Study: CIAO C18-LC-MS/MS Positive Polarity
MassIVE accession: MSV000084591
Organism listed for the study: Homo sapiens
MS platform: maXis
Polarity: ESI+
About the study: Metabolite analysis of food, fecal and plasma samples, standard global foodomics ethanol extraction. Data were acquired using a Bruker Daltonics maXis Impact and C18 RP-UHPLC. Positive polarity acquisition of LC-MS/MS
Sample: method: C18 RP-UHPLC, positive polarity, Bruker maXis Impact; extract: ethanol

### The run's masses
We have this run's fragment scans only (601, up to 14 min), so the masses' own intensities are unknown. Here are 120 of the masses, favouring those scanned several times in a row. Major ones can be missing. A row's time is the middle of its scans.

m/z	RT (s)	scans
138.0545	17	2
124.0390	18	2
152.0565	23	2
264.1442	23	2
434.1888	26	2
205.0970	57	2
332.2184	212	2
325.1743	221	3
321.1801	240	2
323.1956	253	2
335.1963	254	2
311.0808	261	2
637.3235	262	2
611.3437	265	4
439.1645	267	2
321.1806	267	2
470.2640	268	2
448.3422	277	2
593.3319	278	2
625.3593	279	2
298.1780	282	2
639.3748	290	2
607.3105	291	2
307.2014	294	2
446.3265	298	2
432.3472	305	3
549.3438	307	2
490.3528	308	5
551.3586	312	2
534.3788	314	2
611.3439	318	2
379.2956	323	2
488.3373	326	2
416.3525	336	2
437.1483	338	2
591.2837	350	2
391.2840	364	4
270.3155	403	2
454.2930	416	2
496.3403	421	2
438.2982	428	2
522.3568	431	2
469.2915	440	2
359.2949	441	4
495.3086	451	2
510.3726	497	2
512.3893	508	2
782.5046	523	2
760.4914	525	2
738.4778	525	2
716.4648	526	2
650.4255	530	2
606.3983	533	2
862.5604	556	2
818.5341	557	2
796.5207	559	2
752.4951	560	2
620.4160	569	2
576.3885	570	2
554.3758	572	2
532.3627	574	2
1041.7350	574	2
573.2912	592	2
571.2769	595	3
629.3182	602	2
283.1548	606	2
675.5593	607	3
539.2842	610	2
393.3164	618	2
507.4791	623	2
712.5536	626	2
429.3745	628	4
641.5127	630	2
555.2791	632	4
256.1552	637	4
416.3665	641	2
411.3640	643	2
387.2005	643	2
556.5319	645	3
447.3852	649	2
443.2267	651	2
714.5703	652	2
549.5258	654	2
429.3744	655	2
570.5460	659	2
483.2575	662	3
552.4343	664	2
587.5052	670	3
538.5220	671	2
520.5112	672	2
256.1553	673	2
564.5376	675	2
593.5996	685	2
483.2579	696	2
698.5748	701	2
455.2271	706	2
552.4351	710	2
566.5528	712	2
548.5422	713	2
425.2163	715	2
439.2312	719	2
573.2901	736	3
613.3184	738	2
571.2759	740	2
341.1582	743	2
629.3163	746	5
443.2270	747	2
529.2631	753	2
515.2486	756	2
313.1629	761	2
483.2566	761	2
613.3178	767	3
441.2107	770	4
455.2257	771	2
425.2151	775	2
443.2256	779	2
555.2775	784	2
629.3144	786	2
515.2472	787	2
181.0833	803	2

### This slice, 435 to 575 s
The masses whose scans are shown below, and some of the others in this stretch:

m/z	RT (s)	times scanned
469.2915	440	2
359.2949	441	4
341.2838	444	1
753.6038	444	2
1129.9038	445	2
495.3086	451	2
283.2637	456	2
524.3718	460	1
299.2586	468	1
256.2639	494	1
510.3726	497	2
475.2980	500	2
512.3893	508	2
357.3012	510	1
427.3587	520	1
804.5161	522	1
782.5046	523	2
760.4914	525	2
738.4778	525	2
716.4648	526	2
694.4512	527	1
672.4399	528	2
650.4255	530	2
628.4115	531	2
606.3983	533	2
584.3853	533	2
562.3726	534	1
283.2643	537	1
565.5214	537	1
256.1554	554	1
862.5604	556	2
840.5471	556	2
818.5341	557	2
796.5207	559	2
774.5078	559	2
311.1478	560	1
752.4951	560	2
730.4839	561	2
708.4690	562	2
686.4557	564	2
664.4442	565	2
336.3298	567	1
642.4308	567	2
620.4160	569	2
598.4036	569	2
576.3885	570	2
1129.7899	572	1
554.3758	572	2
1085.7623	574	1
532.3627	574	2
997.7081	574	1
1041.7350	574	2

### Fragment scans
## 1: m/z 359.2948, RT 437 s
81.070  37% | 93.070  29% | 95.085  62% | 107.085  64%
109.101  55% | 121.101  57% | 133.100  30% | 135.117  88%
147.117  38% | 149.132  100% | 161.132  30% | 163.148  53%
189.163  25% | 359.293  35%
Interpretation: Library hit: Lithocholic acid; C24H40O3; [M+H-H2O]+; C1C(O)CCC2(C)C1CCC1C2CCC2(C)C(C(C)CCC(=O)O)CCC12.
Peaks:
m/z 81.070 C6H9+
m/z 93.070 C7H9+
m/z 95.085 C7H11+
m/z 107.085 C8H11+
m/z 109.101 C8H13+
m/z 121.101 C9H13+
m/z 133.100 C10H13+
m/z 135.117 C10H15+
m/z 147.117 C11H15+
m/z 149.132 C11H17+
m/z 161.132 C12H17+
m/z 163.148 C12H19+
m/z 189.163 C14H21+
m/z 359.293 C24H39O2+ precursor

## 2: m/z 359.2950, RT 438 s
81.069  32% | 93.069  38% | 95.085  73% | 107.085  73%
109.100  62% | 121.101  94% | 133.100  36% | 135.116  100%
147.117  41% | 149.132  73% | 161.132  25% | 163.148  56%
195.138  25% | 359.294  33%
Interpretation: Level 2: Lithocholic acid | C24H40O3 | [M+H-H2O]+ | CC(CCC(=O)O)C1CCC2C3CCC4CC(O)CCC4(C)C3CCC12C Regioisomers cannot be ruled out by MS2.
Peaks:
m/z 95.085 C7H11+
m/z 107.085 C8H11+
m/z 109.100 C8H13+
m/z 121.101 C9H13+
m/z 133.100 C10H13+
m/z 135.116 C10H15+
m/z 147.117 C11H15+
m/z 149.132 C11H17+
m/z 161.132 C12H17+
m/z 163.148 C12H19+
m/z 195.138 C12H19O2+
m/z 359.294 C24H39O2+ precursor

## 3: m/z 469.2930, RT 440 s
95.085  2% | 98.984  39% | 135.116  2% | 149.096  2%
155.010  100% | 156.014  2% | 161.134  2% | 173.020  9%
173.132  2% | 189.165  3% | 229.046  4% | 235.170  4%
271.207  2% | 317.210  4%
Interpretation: Tentatively the lipid LPG O-16:1 (C22H45O8P, [M+H]+).
Peaks:
m/z 98.984 H4O4P+
m/z 155.010 C3H8O5P+
m/z 173.020 C3H10O6P+
m/z 229.046 C6H14O7P+
m/z 235.170 C15H23O2+
m/z 317.210 C20H29O3+

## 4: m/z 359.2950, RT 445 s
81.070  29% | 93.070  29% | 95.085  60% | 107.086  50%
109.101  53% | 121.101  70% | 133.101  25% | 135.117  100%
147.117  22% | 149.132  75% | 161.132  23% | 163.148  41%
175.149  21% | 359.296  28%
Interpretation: The ion is C24H39O2+.
Peaks:
m/z 81.070 C6H9+
m/z 93.070 C7H9+
m/z 95.085 C7H11+
m/z 107.086 C8H11+
m/z 109.101 C8H13+
m/z 121.101 C9H13+
m/z 133.101 C10H13+
m/z 135.117 C10H15+
m/z 147.117 C11H15+
m/z 149.132 C11H17+
m/z 161.132 C12H17+
m/z 163.148 C12H19+
m/z 359.296 C24H39O2+ precursor

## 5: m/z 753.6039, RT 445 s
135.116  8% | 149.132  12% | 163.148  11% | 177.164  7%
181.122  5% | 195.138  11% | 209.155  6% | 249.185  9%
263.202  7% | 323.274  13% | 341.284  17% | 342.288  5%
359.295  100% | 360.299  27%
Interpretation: Comes out with scan 1, and the two masses fit one molecule, C24H40O3, as [M+H-H2O]+ there and [2M+H]+ here. That would make the ion C48H81O6+.
Peaks:
m/z 135.116 C10H15+
m/z 149.132 C11H17+
m/z 163.148 C12H19+
m/z 177.164 C13H21+
m/z 181.122 C11H17O2+
m/z 195.138 C12H19O2+
m/z 249.185 C16H25O2+
m/z 323.274 C24H35+
m/z 341.284 C24H37O+
m/z 359.295 C24H39O2+

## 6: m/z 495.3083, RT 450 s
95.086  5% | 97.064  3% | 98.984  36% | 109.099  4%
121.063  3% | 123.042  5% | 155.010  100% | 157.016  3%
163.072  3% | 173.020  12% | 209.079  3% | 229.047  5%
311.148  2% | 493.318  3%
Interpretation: Tentatively the lipid LPG O-18:2 (C24H47O8P, [M+H]+).
Peaks:
m/z 95.086 C7H11+
m/z 98.984 H4O4P+
m/z 155.010 C3H8O5P+
m/z 173.020 C3H10O6P+
m/z 229.047 C6H14O7P+

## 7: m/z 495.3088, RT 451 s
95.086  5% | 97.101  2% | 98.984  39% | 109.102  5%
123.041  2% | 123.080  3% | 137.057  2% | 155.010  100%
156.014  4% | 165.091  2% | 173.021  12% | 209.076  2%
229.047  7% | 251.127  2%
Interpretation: Ion C24H48O8P+, likely [M+H]+ of C24H47O8P; structure open. Likely class: Glycerophospholipids.
Peaks:
m/z 95.086 C7H11+
m/z 98.984 H4O4P+
m/z 109.102 C8H13+
m/z 155.010 C3H8O5P+
m/z 173.021 C3H10O6P+
m/z 229.047 C6H14O7P+

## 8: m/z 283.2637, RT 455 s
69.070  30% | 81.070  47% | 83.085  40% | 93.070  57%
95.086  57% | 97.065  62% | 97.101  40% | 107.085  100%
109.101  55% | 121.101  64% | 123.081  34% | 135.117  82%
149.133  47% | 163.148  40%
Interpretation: The ion is C18H35O2+.
Peaks:
m/z 69.070 C5H9+
m/z 81.070 C6H9+
m/z 83.085 C6H11+
m/z 93.070 C7H9+
m/z 95.086 C7H11+
m/z 97.065 C6H9O+
m/z 97.101 C7H13+
m/z 107.085 C8H11+
m/z 109.101 C8H13+
m/z 121.101 C9H13+
m/z 135.117 C10H15+
m/z 149.133 C11H17+

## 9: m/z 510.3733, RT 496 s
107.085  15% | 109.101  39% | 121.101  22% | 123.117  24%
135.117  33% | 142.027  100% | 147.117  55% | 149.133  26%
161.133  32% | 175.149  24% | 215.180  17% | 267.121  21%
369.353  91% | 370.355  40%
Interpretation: Ion C29H53NO4P+, likely [M+H]+ of C29H52NO4P; structure open. Likely class: Steroids and steroid derivatives.
Candidates for C29H52NO4P [M+H]+, with the chance of each:
CC(C)CCCC(C)C1CCC2C3CC=C4CC(OP(=O)(O)OCCN)CCC4(C)C3CCC12C (0.22)
CC(C)CCCC(C)C1CCC2C3CC=C4CC(NCCOP(=O)(O)O)CCC4(C)C3CCC12C (in silico) (0.04)
something else (0.74)
Peaks:
m/z 107.085 C8H11+
m/z 109.101 C8H13+
m/z 121.101 C9H13+
m/z 123.117 C9H15+
m/z 135.117 C10H15+
m/z 142.027 C2H9NO4P+
m/z 147.117 C11H15+
m/z 149.133 C11H17+
m/z 215.180 C16H23+

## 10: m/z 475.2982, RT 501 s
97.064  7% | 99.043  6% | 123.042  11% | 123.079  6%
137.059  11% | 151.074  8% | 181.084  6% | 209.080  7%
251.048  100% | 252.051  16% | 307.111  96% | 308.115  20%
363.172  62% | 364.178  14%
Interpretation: Best ion formula, uncertain: C28H44O4P+.

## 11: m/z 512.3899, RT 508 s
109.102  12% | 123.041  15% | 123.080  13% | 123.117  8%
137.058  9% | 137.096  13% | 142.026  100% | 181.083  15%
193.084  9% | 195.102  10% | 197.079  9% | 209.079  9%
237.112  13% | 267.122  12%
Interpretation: Best ion formula, uncertain: C29H55NO4P+.
Candidates for C29H54NO4P [M+H]+, with the chance of each:
CC(C)CCCC(C)C1CCC2C3CCC4CC(OP(=O)(O)OCCN)CCC4(C)C3CCC12C (in silico) (0.13)
CC(C)CCCC(C)C1CCC2C3CCC4CC(NCCOP(=O)(O)O)CCC4(C)C3CCC12C (in silico) (0.03)
something else (0.84)
Peaks:
m/z 123.117 C9H15+
m/z 137.096 C9H13O+
m/z 142.026 C2H9NO4P+

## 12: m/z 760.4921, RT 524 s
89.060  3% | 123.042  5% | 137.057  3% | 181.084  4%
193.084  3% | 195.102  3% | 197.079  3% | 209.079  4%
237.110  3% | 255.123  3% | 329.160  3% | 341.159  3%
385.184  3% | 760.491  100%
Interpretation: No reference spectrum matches. No formula scored well. Small ions: 89.060 C4H9O2+.

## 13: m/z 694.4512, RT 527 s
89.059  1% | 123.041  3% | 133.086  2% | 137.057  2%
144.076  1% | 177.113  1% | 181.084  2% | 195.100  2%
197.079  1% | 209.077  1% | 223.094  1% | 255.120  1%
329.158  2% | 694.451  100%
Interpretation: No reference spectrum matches. No formula scored well. Small ions: 144.076 C5H10N3O2+, 133.086 C6H13O3+, 89.059 C4H9O2+.

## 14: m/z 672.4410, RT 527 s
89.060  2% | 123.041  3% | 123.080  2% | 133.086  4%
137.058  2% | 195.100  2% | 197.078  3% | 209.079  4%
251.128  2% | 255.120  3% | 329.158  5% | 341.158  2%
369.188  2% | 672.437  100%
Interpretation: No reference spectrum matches. No formula scored well. Small ions: 133.086 C6H13O3+, 89.060 C4H9O2+.

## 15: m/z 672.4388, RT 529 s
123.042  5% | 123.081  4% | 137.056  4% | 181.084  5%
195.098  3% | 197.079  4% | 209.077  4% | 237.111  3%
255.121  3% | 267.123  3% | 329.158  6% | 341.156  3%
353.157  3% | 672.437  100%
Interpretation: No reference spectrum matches. No formula scored well.

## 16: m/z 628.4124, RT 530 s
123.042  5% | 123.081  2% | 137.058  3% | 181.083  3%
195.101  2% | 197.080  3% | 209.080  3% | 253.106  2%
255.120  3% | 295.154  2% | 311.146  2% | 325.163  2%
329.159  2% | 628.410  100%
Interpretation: Best ion formula, uncertain: C28H54N9O7+. The call may need more than this one scan.
Peaks:
m/z 253.106 C13H17O5+
m/z 311.146 C12H19N6O4+
m/z 325.163 C17H25O6+
m/z 628.410 C28H54N9O7+ precursor

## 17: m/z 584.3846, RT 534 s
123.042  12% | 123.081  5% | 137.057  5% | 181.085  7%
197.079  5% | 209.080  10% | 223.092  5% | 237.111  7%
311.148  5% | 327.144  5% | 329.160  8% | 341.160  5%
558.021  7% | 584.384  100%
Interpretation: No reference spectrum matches. No formula scored well.

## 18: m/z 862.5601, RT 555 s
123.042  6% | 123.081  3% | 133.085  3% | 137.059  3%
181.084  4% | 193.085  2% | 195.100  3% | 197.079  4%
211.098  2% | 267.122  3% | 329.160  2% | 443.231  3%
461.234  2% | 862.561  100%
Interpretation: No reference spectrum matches. No formula scored well.

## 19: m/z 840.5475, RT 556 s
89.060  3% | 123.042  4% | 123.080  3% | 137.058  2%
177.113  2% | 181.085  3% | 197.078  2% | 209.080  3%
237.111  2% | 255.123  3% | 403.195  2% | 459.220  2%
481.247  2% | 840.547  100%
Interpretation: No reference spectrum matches. No formula scored well. Small ions: 89.060 C4H9O2+.

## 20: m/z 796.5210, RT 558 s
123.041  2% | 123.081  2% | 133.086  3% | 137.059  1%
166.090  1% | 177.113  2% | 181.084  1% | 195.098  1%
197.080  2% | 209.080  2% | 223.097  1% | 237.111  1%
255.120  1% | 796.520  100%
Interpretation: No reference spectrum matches. No formula scored well. Small ions: 133.086 C6H13O3+.

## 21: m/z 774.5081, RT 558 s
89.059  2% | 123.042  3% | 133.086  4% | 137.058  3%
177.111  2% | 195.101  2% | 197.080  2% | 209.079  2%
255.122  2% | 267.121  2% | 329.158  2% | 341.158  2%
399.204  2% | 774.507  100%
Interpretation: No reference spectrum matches. No formula scored well. Small ions: 133.086 C6H13O3+, 89.059 C4H9O2+.

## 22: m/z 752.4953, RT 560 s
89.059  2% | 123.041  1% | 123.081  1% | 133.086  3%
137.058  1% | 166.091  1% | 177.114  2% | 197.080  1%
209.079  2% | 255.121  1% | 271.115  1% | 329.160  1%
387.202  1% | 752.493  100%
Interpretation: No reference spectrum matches. No formula scored well. Small ions: 133.086 C6H13O3+, 89.059 C4H9O2+.

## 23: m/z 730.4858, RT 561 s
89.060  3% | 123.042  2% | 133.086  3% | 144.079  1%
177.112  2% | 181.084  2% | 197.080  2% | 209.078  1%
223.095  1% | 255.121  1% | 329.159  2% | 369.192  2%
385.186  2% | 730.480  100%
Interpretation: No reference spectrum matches. No formula scored well. Small ions: 133.086 C6H13O3+, 89.060 C4H9O2+.

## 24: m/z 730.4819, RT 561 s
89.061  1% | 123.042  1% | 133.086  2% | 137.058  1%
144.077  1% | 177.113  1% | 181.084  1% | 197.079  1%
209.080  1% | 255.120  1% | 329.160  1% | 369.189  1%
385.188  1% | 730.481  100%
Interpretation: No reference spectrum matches. No formula scored well. Small ions: 133.086 C6H13O3+.

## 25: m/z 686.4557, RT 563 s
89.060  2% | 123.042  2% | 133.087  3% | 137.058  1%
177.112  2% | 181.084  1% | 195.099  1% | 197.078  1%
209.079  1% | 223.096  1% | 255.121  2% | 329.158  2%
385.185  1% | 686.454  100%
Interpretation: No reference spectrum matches. No formula scored well. Small ions: 89.060 C4H9O2+.

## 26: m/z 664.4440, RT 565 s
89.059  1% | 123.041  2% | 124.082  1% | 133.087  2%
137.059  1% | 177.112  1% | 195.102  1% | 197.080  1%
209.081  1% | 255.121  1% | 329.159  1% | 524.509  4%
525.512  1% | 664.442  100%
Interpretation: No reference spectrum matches. No formula scored well. Small ions: 89.059 C4H9O2+.

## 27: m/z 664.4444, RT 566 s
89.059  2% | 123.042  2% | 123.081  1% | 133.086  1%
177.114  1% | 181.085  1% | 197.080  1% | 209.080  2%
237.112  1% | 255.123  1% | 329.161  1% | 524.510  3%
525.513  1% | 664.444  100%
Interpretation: Best ion formula, uncertain: C30H66NO14+. The call may need more than this one scan.
Peaks:
m/z 89.059 C4H9O2+
m/z 133.086 C6H13O3+
m/z 177.114 C11H15NO+•
m/z 329.161 C19H23NO4+•
m/z 664.444 C30H66NO14+ precursor

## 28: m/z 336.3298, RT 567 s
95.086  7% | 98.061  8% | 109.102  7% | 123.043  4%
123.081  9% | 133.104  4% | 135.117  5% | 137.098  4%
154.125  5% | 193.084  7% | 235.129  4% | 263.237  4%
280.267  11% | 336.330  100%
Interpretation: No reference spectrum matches. No formula scored well. Losses from the precursor: C4H8 to 280.267. Small ions: 135.117 C10H15+, 109.102 C8H13+, 98.061 C5H8NO+, 95.086 C7H11+.

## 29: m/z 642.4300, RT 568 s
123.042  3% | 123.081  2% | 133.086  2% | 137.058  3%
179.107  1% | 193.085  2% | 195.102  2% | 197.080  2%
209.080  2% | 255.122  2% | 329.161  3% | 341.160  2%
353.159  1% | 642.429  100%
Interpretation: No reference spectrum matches. No formula scored well. Small ions: 133.086 C6H13O3+.

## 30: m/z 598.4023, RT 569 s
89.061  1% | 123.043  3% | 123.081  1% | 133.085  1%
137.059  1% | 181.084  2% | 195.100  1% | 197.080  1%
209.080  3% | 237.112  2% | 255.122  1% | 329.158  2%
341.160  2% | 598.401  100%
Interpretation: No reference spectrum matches. No formula scored well.

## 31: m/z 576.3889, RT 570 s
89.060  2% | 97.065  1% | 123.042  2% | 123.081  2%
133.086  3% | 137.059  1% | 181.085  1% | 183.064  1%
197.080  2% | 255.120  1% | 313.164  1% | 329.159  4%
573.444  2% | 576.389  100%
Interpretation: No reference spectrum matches. No formula scored well. Small ions: 133.086 C6H13O3+, 97.065 C6H9O+, 89.060 C4H9O2+.

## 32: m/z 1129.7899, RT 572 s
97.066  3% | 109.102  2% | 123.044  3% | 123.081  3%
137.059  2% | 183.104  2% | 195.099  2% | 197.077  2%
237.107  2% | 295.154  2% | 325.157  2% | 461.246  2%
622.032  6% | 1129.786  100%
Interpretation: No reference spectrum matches. No formula scored well. Small ions: 109.102 C8H13+.

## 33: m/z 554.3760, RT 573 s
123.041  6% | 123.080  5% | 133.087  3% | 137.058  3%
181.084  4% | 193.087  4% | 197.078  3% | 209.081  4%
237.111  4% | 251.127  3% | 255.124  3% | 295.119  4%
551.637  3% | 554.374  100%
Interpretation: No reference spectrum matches. No formula scored well.

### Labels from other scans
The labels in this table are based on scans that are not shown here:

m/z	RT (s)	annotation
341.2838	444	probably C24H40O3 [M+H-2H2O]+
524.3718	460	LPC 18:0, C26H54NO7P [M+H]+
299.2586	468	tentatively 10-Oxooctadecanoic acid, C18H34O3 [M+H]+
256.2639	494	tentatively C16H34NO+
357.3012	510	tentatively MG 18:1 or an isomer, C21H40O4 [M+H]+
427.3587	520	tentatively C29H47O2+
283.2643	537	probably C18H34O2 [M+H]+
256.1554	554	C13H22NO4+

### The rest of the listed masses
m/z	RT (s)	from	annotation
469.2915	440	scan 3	tentatively LPG O-16:1, C22H45O8P [M+H]+
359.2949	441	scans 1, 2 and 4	putatively Lithocholic acid, C24H40O3 [M+H-H2O]+
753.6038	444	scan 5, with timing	probably [2M+H]+ of the molecule that gives 359.2949 (putatively Lithocholic acid)
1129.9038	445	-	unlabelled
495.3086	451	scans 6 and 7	tentatively LPG O-18:2, C24H47O8P [M+H]+
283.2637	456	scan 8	C18H35O2+
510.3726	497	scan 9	probably C29H52NO4P [M+H]+
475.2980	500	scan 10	tentatively C28H44O4P+
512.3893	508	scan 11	tentatively C29H55NO4P+
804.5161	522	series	likely an ethoxylated polymer, one of a series 44.026 Da apart in neutral mass
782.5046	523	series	likely an ethoxylated polymer, one of a series 44.026 Da apart in neutral mass
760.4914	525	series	likely an ethoxylated polymer, one of a series 44.026 Da apart in neutral mass
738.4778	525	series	likely an ethoxylated polymer, one of a series 44.026 Da apart in neutral mass
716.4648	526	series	likely an ethoxylated polymer, one of a series 44.026 Da apart in neutral mass
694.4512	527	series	likely an ethoxylated polymer, one of a series 44.026 Da apart in neutral mass
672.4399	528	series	likely an ethoxylated polymer, one of a series 44.026 Da apart in neutral mass
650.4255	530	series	likely an ethoxylated polymer, one of a series 44.026 Da apart in neutral mass
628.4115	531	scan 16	tentatively C28H54N9O7+
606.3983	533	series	likely an ethoxylated polymer, one of a series 44.026 Da apart in neutral mass
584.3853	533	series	likely an ethoxylated polymer, one of a series 44.026 Da apart in neutral mass
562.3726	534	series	likely an ethoxylated polymer, one of a series 44.026 Da apart in neutral mass
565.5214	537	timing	probably [2M+H]+ of the molecule that gives 283.2643 (C18H34O2)
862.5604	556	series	likely an ethoxylated polymer, one of a series 44.026 Da apart in neutral mass
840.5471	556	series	likely an ethoxylated polymer, one of a series 44.026 Da apart in neutral mass
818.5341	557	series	likely an ethoxylated polymer, one of a series 44.026 Da apart in neutral mass
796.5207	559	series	likely an ethoxylated polymer, one of a series 44.026 Da apart in neutral mass
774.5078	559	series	likely an ethoxylated polymer, one of a series 44.026 Da apart in neutral mass
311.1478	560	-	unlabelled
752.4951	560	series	likely an ethoxylated polymer, one of a series 44.026 Da apart in neutral mass
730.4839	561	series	likely an ethoxylated polymer, one of a series 44.026 Da apart in neutral mass
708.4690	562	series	likely an ethoxylated polymer, one of a series 44.026 Da apart in neutral mass
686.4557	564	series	likely an ethoxylated polymer, one of a series 44.026 Da apart in neutral mass
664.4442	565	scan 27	tentatively C30H66NO14+, in a PEG-type series, so probably a contaminant
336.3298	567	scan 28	unlabelled
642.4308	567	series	likely an ethoxylated polymer, one of a series 44.026 Da apart in neutral mass
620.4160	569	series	likely an ethoxylated polymer, one of a series 44.026 Da apart in neutral mass
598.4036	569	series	likely an ethoxylated polymer, one of a series 44.026 Da apart in neutral mass
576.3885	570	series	likely an ethoxylated polymer, one of a series 44.026 Da apart in neutral mass
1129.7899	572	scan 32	unlabelled
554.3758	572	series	likely an ethoxylated polymer, one of a series 44.026 Da apart in neutral mass
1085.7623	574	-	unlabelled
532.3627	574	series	likely an ethoxylated polymer, one of a series 44.026 Da apart in neutral mass
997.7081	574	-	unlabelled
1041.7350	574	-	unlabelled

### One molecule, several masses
- At 441 s, 2 masses probably come from one molecule, putatively Lithocholic acid (C24H40O3): 359.2949 [M+H-H2O]+ and 753.6038 [2M+H]+.
- At 537 s, 2 masses probably come from one molecule, C18H34O2: 283.2643 [M+H]+ and 565.5214 [2M+H]+.